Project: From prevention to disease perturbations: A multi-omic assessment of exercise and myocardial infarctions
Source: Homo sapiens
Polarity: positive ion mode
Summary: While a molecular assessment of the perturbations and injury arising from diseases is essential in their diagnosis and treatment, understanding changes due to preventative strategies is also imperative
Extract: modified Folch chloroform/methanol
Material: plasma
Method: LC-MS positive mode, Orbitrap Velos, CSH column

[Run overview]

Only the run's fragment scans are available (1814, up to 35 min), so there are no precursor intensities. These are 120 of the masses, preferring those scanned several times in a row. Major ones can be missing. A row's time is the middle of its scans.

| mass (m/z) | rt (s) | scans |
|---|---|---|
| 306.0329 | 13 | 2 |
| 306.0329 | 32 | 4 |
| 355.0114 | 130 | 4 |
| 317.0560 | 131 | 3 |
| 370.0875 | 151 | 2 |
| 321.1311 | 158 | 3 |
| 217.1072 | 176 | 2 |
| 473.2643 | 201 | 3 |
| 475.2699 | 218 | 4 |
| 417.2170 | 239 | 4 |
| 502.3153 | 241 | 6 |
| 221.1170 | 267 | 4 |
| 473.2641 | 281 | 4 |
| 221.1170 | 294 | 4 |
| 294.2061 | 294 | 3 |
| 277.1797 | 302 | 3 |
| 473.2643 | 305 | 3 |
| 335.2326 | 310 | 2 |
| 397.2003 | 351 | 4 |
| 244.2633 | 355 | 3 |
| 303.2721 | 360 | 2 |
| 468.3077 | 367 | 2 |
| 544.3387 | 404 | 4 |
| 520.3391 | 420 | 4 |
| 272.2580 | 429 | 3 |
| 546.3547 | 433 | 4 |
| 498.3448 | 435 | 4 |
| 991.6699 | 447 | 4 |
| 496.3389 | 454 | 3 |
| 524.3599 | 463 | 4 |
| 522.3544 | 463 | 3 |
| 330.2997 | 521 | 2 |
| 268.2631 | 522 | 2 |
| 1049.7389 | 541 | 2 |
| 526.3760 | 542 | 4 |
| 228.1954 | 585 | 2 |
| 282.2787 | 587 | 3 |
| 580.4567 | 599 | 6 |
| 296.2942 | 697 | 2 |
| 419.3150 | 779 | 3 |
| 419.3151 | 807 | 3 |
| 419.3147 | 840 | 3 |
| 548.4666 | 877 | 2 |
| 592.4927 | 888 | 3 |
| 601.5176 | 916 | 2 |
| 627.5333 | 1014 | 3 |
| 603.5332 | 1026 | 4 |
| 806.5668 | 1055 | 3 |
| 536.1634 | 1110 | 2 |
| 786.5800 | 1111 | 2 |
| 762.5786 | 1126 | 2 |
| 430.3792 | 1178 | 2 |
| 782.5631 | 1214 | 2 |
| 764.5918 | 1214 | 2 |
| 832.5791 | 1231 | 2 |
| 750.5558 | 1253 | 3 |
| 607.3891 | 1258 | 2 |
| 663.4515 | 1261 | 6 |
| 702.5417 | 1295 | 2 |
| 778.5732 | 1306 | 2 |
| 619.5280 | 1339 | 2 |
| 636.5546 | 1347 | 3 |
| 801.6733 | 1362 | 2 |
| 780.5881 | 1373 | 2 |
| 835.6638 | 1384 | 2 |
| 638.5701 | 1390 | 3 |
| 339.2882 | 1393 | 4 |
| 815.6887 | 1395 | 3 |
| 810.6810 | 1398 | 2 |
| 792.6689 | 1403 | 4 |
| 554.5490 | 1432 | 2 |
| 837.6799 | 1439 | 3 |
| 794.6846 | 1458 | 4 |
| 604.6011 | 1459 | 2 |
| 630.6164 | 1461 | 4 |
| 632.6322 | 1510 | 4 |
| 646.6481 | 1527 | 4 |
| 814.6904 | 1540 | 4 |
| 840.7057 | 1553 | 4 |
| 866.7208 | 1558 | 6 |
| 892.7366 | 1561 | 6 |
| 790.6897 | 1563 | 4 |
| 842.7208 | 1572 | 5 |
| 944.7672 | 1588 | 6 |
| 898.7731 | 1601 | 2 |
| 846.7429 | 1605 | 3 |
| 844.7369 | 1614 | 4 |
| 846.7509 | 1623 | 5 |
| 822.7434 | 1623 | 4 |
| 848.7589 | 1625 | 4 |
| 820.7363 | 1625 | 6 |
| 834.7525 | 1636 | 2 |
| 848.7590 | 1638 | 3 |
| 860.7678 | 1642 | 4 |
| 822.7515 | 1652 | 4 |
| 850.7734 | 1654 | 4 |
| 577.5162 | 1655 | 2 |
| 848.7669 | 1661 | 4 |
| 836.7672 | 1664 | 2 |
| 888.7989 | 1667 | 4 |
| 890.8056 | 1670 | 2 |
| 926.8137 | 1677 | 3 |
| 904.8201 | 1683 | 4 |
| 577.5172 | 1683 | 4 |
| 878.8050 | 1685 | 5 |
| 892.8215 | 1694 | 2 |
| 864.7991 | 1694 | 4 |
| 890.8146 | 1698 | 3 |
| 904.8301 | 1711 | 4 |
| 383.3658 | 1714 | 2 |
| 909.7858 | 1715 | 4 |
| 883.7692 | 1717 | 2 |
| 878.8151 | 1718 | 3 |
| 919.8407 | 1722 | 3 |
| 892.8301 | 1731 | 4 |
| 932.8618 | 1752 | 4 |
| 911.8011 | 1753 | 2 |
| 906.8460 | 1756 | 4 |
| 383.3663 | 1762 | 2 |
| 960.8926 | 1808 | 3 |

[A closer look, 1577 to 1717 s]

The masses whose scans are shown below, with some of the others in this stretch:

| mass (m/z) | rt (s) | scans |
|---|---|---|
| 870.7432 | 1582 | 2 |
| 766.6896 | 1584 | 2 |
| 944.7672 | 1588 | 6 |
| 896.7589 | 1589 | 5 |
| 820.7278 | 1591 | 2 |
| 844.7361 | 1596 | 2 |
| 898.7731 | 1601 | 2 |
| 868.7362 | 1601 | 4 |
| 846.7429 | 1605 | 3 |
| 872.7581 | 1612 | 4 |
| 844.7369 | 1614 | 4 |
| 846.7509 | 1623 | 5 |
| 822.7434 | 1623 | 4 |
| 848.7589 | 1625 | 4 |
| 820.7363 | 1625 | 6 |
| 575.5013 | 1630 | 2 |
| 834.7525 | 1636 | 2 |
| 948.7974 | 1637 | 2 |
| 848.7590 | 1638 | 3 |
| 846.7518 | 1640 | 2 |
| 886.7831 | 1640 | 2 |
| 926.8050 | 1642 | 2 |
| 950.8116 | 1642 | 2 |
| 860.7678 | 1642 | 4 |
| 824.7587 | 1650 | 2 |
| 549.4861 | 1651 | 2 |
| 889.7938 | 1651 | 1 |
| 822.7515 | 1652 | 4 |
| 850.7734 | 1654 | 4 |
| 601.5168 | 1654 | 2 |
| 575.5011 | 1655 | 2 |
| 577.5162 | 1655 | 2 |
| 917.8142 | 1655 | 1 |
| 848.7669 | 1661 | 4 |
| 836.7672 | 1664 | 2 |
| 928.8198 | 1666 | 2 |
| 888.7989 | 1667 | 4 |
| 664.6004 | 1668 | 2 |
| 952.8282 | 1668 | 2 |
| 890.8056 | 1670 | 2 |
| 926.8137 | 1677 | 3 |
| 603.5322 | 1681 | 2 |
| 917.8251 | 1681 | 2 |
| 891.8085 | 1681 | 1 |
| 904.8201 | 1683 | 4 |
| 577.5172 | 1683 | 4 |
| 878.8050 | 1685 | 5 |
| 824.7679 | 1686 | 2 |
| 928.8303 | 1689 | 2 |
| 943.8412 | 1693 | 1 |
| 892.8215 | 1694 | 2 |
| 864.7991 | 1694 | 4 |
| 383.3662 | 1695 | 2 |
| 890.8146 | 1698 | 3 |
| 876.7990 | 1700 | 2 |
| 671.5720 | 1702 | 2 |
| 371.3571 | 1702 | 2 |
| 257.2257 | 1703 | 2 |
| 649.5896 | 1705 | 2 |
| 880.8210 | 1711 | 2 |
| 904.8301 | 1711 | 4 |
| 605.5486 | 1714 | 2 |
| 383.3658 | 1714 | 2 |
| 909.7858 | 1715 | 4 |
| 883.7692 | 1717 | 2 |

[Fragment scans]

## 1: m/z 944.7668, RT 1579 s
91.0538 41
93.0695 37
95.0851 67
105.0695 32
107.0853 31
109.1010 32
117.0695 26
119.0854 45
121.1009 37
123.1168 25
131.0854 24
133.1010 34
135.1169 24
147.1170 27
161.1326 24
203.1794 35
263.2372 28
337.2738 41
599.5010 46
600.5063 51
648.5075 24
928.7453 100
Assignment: Level 3: TG 58:10 | C61H98O6 | [M+NH4]+.
Peak assignments:
- 91.0538: C7H7+
- 93.0695: C7H9+
- 95.0851: C7H11+
- 105.0695: C8H9+
- 107.0853: C8H11+
- 109.1010: C8H13+
- 117.0695: C9H9+
- 119.0854: C9H11+
- 121.1009: C9H13+
- 123.1168: C9H15+
- 131.0854: C10H11+
- 133.1010: C10H13+
- 135.1169: C10H15+
- 147.1170: C11H15+
- 161.1326: C12H17+
- 203.1794: C15H23+
- 263.2372: C18H31O+
- 337.2738: C21H37O3+
- 599.5010: C39H67O4+

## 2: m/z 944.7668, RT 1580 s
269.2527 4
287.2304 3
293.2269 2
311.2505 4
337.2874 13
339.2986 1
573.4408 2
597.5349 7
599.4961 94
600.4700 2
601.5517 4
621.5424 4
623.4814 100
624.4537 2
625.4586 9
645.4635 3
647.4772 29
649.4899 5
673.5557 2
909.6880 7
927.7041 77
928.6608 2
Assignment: The ion is C61H102NO6+. A better scan would help confirm this. Much of the strong signal is not assigned to this ion.

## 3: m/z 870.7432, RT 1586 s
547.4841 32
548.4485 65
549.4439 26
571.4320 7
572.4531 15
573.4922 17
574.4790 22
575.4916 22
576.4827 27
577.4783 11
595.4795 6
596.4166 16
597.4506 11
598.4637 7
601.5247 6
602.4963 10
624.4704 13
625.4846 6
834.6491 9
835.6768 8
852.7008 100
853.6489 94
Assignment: Ion formula probably C55H98NO6+. The selected precursor is its M+2 isotope peak.

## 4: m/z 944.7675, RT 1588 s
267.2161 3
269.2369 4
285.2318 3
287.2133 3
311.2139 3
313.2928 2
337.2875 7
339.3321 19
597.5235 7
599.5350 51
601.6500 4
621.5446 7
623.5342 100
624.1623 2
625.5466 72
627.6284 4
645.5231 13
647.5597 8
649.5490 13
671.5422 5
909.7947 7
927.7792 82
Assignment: The ion is C61H102NO6+. A better scan would help confirm this.

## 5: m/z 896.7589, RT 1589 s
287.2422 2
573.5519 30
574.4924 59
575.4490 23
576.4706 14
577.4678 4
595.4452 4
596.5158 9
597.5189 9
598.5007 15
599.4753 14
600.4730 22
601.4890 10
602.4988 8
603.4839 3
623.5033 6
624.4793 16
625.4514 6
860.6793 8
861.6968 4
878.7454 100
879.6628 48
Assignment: Ion formula probably C57H100NO6+. The selected precursor is its M+2 isotope peak.

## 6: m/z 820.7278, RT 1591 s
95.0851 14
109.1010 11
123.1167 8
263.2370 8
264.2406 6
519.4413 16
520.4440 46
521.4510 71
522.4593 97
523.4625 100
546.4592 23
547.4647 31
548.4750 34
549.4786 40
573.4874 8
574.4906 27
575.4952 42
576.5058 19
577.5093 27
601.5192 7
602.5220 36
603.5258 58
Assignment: Ion formula probably C51H96NO6+. The selected precursor is its M+2 isotope peak.

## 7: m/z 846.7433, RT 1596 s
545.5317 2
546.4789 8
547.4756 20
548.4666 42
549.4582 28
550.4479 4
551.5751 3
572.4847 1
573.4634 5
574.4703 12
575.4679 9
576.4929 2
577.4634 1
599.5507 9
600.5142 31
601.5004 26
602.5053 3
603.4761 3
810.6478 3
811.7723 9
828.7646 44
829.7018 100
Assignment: Ion formula probably C53H98NO6+. The selected precursor is its M+2 isotope peak.

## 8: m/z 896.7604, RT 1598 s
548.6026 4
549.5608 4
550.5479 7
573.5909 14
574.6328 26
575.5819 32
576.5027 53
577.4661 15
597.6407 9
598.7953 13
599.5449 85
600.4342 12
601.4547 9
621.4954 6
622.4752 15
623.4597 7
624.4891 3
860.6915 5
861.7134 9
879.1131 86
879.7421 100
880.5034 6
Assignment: The ion is C57H100NO6+. The selected precursor is its M+2 isotope peak.

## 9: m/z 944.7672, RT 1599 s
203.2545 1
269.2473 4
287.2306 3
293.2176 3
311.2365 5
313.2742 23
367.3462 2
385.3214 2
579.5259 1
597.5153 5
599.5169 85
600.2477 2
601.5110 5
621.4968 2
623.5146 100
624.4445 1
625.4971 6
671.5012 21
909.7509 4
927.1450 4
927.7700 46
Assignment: The ion is C61H102NO6+. Class: Glycerolipids.
Peak assignments:
- 269.2473: C17H33O2+
- 311.2365: C22H31O+
- 313.2742: C19H37O3+
- 599.5169: C43H67O+
- 625.4971: C44H65O2+
- 671.5012: C45H67O4+
- 927.7700: C61H101NO5+•

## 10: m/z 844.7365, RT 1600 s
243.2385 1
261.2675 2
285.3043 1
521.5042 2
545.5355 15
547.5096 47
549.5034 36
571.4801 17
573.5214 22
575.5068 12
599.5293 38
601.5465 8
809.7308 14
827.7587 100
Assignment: The ion is C53H98NO6+. A better scan would help confirm this.

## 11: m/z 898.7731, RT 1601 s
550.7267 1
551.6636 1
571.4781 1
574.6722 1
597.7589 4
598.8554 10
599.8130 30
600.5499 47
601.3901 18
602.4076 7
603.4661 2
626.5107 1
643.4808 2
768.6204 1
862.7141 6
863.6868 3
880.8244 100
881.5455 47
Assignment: Ion formula probably C57H102NO6+. The selected precursor is its M+2 isotope peak.

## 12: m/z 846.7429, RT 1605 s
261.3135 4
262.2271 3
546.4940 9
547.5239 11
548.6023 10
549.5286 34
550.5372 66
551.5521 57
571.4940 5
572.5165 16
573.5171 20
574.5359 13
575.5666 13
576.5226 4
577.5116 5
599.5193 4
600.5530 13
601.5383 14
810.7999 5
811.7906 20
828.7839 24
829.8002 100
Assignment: Ion formula probably C53H98NO6+. The selected precursor is its M+2 isotope peak.

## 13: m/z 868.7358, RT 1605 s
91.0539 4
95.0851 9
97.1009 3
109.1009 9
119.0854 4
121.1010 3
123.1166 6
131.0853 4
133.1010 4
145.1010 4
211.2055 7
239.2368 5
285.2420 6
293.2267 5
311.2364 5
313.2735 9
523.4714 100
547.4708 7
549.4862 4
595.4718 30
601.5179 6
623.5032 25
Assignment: [M+NH4]+ of TG 52:6, C55H94O6 (rule-based lipid annotation). Only the total of carbons and double bonds is known.
Peak assignments:
- 91.0539: C7H7+
- 95.0851: C7H11+
- 109.1009: C8H13+
- 123.1166: C9H15+
- 131.0853: C10H11+
- 211.2055: C14H27O+
- 239.2368: C16H31O+
- 285.2420: C17H33O3+
- 293.2267: C22H29+
- 311.2364: C22H31O+
- 313.2735: C19H37O3+
- 523.4714: C33H63O4+
- 547.4708: C35H63O4+
- 595.4718: C39H63O4+
- 601.5179: C39H69O4+
- 623.5032: C41H67O4+

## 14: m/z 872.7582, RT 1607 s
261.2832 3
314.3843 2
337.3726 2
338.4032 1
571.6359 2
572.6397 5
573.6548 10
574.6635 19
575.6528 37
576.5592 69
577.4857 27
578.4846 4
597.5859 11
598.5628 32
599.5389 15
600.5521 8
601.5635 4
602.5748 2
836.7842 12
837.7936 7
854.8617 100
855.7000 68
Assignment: Ion formula probably C55H100NO6+. The selected precursor is its M+2 isotope peak.

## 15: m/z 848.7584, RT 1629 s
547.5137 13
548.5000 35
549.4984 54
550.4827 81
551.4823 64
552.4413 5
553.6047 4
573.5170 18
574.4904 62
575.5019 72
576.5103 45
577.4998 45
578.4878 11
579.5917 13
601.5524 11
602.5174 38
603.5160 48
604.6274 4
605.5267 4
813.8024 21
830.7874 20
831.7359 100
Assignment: Ion formula probably C53H100NO6+. The selected precursor is its M+2 isotope peak.

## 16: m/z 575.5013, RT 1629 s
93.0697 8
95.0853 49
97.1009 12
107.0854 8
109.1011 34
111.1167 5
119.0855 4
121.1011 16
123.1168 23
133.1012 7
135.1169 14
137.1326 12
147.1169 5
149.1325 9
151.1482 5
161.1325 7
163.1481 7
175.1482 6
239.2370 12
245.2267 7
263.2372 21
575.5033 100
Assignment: The ion is C37H67O4+. Class: Glycerolipids.
Peak assignments:
- 93.0697: C7H9+
- 95.0853: C7H11+
- 97.1009: C7H13+
- 107.0854: C8H11+
- 109.1011: C8H13+
- 111.1167: C8H15+
- 119.0855: C9H11+
- 121.1011: C9H13+
- 123.1168: C9H15+
- 133.1012: C10H13+
- 135.1169: C10H15+
- 137.1326: C10H17+
- 147.1169: C11H15+
- 149.1325: C11H17+
- 151.1482: C11H19+
- 161.1325: C12H17+
- 163.1481: C12H19+
- 175.1482: C13H19+
- 239.2370: C16H31O+
- 245.2267: C18H29+
- 263.2372: C18H31O+
- 575.5033: precursor

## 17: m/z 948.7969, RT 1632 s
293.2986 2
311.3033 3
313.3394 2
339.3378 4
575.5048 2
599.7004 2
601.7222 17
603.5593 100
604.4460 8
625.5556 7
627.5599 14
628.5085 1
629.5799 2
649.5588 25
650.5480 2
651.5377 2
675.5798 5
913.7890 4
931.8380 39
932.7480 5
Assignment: Ion formula probably C61H106NO6+. A better scan would help confirm this.
Peak assignments:
- 603.5593: C39H73NO3+•
- 625.5556: C42H73O3+
- 627.5599: C41H73NO3+•

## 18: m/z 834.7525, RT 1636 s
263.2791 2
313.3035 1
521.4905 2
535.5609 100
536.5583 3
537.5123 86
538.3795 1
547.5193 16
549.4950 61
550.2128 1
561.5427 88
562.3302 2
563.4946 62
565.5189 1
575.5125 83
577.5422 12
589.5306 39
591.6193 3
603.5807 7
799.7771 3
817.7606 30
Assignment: The ion is C52H100NO6+.

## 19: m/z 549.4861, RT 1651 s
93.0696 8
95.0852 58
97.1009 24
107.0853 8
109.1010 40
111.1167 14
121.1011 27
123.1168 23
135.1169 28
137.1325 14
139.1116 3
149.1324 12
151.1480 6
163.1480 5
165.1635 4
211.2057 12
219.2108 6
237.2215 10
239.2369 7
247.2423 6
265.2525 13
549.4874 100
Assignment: The ion is C35H65O4+. Class: Glycerolipids.
Peak assignments:
- 93.0696: C7H9+
- 95.0852: C7H11+
- 97.1009: C7H13+
- 107.0853: C8H11+
- 109.1010: C8H13+
- 111.1167: C8H15+
- 121.1011: C9H13+
- 123.1168: C9H15+
- 135.1169: C10H15+
- 137.1325: C10H17+
- 139.1116: C9H15O+
- 149.1324: C11H17+
- 151.1480: C11H19+
- 163.1480: C12H19+
- 165.1635: C12H21+
- 211.2057: C14H27O+
- 219.2108: C16H27+
- 237.2215: C16H29O+
- 239.2369: C16H31O+
- 247.2423: C18H31+
- 265.2525: C18H33O+
- 549.4874: precursor

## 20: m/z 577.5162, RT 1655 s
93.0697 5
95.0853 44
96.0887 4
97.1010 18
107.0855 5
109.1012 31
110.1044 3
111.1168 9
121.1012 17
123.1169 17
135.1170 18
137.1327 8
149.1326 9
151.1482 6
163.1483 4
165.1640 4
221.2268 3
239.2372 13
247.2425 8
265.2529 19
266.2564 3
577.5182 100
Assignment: The ion is C37H69O4+. Class: Glycerolipids.
Peak assignments:
- 93.0697: C7H9+
- 95.0853: C7H11+
- 97.1010: C7H13+
- 107.0855: C8H11+
- 109.1012: C8H13+
- 111.1168: C8H15+
- 121.1012: C9H13+
- 123.1169: C9H15+
- 135.1170: C10H15+
- 137.1327: C10H17+
- 149.1326: C11H17+
- 151.1482: C11H19+
- 163.1483: C12H19+
- 165.1640: C12H21+
- 221.2268: C16H29+
- 239.2372: C16H31O+
- 247.2425: C18H31+
- 265.2529: C18H33O+
- 577.5182: precursor

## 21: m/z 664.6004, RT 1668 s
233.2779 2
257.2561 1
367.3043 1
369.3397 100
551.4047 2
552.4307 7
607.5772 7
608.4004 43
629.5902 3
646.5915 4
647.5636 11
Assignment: The ion is C45H78NO2+. Class: Steroids and steroid derivatives. This ion alone may not settle the call.
Peak assignments:
- 369.3397: C26H43N+•

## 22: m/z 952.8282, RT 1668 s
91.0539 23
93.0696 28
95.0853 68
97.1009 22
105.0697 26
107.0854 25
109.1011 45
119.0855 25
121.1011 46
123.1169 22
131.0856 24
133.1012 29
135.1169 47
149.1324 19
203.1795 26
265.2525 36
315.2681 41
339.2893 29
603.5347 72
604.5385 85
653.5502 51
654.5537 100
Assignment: [M+NH4]+ of TG 58:6, C61H106O6 (rule-based lipid annotation).
Peak assignments:
- 91.0539: C7H7+
- 93.0696: C7H9+
- 95.0853: C7H11+
- 97.1009: C7H13+
- 105.0697: C8H9+
- 107.0854: C8H11+
- 109.1011: C8H13+
- 119.0855: C9H11+
- 121.1011: C9H13+
- 123.1169: C9H15+
- 131.0856: C10H11+
- 133.1012: C10H13+
- 135.1169: C10H15+
- 149.1324: C11H17+
- 203.1795: C15H23+
- 265.2525: C18H33O+
- 315.2681: C22H35O+
- 339.2893: C21H39O3+
- 603.5347: C39H71O4+
- 653.5502: C43H73O4+

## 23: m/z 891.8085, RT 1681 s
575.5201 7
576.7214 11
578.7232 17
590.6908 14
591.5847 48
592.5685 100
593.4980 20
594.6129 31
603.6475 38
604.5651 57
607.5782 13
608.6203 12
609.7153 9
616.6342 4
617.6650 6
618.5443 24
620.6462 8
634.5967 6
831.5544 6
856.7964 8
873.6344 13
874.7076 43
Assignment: Ion formula probably C55H107N2O6+. This ion alone may not settle the call.

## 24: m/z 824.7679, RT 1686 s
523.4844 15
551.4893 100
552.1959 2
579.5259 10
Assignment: The ion is C51H102NO6+. Class: Glycerolipids.

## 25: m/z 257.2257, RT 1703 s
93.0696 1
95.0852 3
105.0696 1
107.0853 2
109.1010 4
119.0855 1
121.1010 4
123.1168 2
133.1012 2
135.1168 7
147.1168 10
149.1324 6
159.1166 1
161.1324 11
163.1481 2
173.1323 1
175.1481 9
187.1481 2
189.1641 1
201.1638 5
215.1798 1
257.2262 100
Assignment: The ion is C19H29+. Class: Steroids and steroid derivatives.
Peak assignments:
- 93.0696: C7H9+ (C12H20 lost)
- 95.0852: C7H11+ (C12H18 lost)
- 105.0696: C8H9+ (C11H20 lost)
- 107.0853: C8H11+ (C11H18 lost)
- 109.1010: C8H13+ (C11H16 lost)
- 119.0855: C9H11+ (C10H18 lost)
- 121.1010: C9H13+ (C10H16 lost)
- 123.1168: C9H15+ (C10H14 lost)
- 133.1012: C10H13+ (C9H16 lost)
- 135.1168: C10H15+ (C9H14 lost)
- 147.1168: C11H15+ (C8H14 lost)
- 149.1324: C11H17+ (C8H12 lost)
- 159.1166: C12H15+ (C7H14 lost)
- 161.1324: C12H17+ (C7H12 lost)
- 163.1481: C12H19+ (C7H10 lost)
- 173.1323: C13H17+ (C6H12 lost)
- 175.1481: C13H19+ (C6H10 lost)
- 187.1481: C14H19+ (C5H10 lost)
- 189.1641: C14H21+ (C5H8 lost)
- 201.1638: C15H21+ (C4H8 lost)
- 215.1798: C16H23+ (C3H6 lost)
- 257.2262: precursor

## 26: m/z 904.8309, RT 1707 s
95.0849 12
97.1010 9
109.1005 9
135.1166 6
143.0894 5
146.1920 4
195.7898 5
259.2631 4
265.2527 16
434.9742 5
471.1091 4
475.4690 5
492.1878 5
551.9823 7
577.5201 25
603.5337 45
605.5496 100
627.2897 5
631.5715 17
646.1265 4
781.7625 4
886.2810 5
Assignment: triacylglycerol; TG 54:2; C57H106O6; [M+NH4]+.
Peak assignments:
- 95.0849: C7H11+
- 97.1010: C7H13+
- 109.1005: C8H13+
- 135.1166: C10H15+
- 259.2631: C16H35O2+
- 265.2527: C18H33O+
- 577.5201: C37H69O4+
- 603.5337: C39H71O4+
- 605.5496: C39H73O4+
- 781.7625: C50H101O5+ (C7H9NO lost)

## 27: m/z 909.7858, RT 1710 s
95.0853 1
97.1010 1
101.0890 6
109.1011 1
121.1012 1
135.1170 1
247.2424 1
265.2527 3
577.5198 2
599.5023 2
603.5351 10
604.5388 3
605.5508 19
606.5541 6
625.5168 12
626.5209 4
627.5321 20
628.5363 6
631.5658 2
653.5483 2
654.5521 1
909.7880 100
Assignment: Elutes with scan 26, and the two masses fit one molecule, C57H106O6, as [M+NH4]+ there and [M+Na]+ here. The ion is then C57H106NaO6+.
Peak assignments:
- 95.0853: C7H11+
- 97.1010: C7H13+
- 109.1011: C8H13+
- 121.1012: C9H13+
- 135.1170: C10H15+
- 247.2424: C18H31+
- 265.2527: C18H33O+
- 577.5198: C37H69O4+
- 603.5351: C39H71O4+
- 605.5508: C39H73O4+
- 625.5168: C39H70NaO4+
- 653.5483: C41H74NaO4+
- 909.7880: precursor

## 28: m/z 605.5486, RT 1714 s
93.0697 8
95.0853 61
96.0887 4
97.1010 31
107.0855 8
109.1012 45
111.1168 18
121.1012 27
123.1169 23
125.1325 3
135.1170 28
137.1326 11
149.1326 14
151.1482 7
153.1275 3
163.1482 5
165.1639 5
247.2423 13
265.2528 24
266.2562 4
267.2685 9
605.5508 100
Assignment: The ion is C39H73O4+. Class: Glycerolipids.
Peak assignments:
- 93.0697: C7H9+
- 95.0853: C7H11+
- 97.1010: C7H13+
- 107.0855: C8H11+
- 109.1012: C8H13+
- 111.1168: C8H15+
- 121.1012: C9H13+
- 123.1169: C9H15+
- 125.1325: C9H17+
- 135.1170: C10H15+
- 137.1326: C10H17+
- 149.1326: C11H17+
- 151.1482: C11H19+
- 153.1275: C10H17O+
- 163.1482: C12H19+
- 165.1639: C12H21+
- 247.2423: C18H31+
- 265.2528: C18H33O+
- 267.2685: C18H35O+
- 605.5508: precursor

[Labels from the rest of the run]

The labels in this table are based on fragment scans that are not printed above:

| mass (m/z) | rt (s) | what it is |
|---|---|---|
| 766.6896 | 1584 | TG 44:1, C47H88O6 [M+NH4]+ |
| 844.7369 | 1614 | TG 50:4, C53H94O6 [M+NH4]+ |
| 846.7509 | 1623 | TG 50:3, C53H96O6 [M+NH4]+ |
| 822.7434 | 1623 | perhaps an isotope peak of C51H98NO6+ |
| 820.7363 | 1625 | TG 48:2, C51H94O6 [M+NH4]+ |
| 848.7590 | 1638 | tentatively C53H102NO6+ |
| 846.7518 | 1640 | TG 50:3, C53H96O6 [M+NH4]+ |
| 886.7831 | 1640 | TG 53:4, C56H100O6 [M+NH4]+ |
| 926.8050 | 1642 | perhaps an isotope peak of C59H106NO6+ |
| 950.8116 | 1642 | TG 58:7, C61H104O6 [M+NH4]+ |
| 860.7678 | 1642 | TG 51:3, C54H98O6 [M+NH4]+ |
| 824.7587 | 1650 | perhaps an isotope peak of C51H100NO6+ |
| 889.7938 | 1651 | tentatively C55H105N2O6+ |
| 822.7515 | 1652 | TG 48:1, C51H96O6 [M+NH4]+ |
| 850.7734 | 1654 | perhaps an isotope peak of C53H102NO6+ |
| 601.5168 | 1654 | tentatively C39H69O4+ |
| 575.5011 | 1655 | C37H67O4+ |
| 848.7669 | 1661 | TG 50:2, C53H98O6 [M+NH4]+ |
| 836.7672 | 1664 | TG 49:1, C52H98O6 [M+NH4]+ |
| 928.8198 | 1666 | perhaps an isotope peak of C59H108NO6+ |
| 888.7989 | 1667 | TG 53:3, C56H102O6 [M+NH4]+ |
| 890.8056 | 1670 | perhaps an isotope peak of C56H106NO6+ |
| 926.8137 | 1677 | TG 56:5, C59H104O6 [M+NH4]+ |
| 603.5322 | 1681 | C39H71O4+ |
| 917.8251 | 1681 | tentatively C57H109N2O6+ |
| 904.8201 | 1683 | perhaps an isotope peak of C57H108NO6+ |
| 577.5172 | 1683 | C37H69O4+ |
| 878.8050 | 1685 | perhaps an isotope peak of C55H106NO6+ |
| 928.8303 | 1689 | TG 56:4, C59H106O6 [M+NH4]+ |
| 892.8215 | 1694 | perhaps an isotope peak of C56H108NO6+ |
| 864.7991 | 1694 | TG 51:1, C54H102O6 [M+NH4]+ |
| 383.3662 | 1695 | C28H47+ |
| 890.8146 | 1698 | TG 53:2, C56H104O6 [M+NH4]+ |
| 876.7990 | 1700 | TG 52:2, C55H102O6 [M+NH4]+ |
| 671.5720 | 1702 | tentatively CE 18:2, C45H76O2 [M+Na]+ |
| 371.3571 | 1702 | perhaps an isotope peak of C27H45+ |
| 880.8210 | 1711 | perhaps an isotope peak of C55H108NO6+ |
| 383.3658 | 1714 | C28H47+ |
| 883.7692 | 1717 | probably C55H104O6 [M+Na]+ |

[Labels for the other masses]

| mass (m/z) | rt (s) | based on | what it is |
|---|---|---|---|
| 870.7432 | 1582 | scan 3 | perhaps an isotope peak of C55H98NO6+ |
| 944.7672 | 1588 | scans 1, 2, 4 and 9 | TG 58:10, C61H98O6 [M+NH4]+ |
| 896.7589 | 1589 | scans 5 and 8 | perhaps an isotope peak of C57H100NO6+ |
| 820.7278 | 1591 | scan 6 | perhaps an isotope peak of C51H96NO6+ |
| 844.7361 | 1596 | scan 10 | probably C53H98NO6+ |
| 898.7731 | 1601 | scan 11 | perhaps an isotope peak of C57H102NO6+ |
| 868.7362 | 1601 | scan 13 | TG 52:6, C55H94O6 [M+NH4]+ |
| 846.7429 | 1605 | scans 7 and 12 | perhaps an isotope peak of C53H98NO6+ |
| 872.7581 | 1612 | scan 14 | perhaps an isotope peak of C55H100NO6+ |
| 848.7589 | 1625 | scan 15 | perhaps an isotope peak of C53H100NO6+ |
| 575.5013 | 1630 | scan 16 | C37H67O4+ |
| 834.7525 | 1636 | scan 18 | probably C52H100NO6+ |
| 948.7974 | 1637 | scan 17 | tentatively C61H106NO6+ |
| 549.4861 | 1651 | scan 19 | C35H65O4+ |
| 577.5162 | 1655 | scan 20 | C37H69O4+ |
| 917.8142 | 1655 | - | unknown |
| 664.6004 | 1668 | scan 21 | probably C45H78NO2+ |
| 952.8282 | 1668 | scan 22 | TG 58:6, C61H106O6 [M+NH4]+ |
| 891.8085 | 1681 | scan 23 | tentatively C55H107N2O6+ |
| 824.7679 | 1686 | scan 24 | C51H102NO6+ |
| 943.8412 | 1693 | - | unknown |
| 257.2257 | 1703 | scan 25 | C19H29+ |
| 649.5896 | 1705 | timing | probably [M+H]+ of the molecule that gives 671.5720 (tentatively CE 18:2) |
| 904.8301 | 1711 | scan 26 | TG 54:2, C57H106O6 [M+NH4]+ |
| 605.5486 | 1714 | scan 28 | C39H73O4+ |
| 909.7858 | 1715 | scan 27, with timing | probably [M+Na]+ of the molecule that gives 904.8301 (TG 54:2) |

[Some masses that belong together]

- At 1702 s, 2 masses probably come from one molecule, tentatively CE 18:2 (C45H76O2): 671.5720 [M+Na]+ and 649.5896 [M+H]+.
- At 1711 s, 2 masses probably come from one molecule, TG 54:2 (C57H106O6): 904.8301 [M+NH4]+ and 909.7858 [M+Na]+.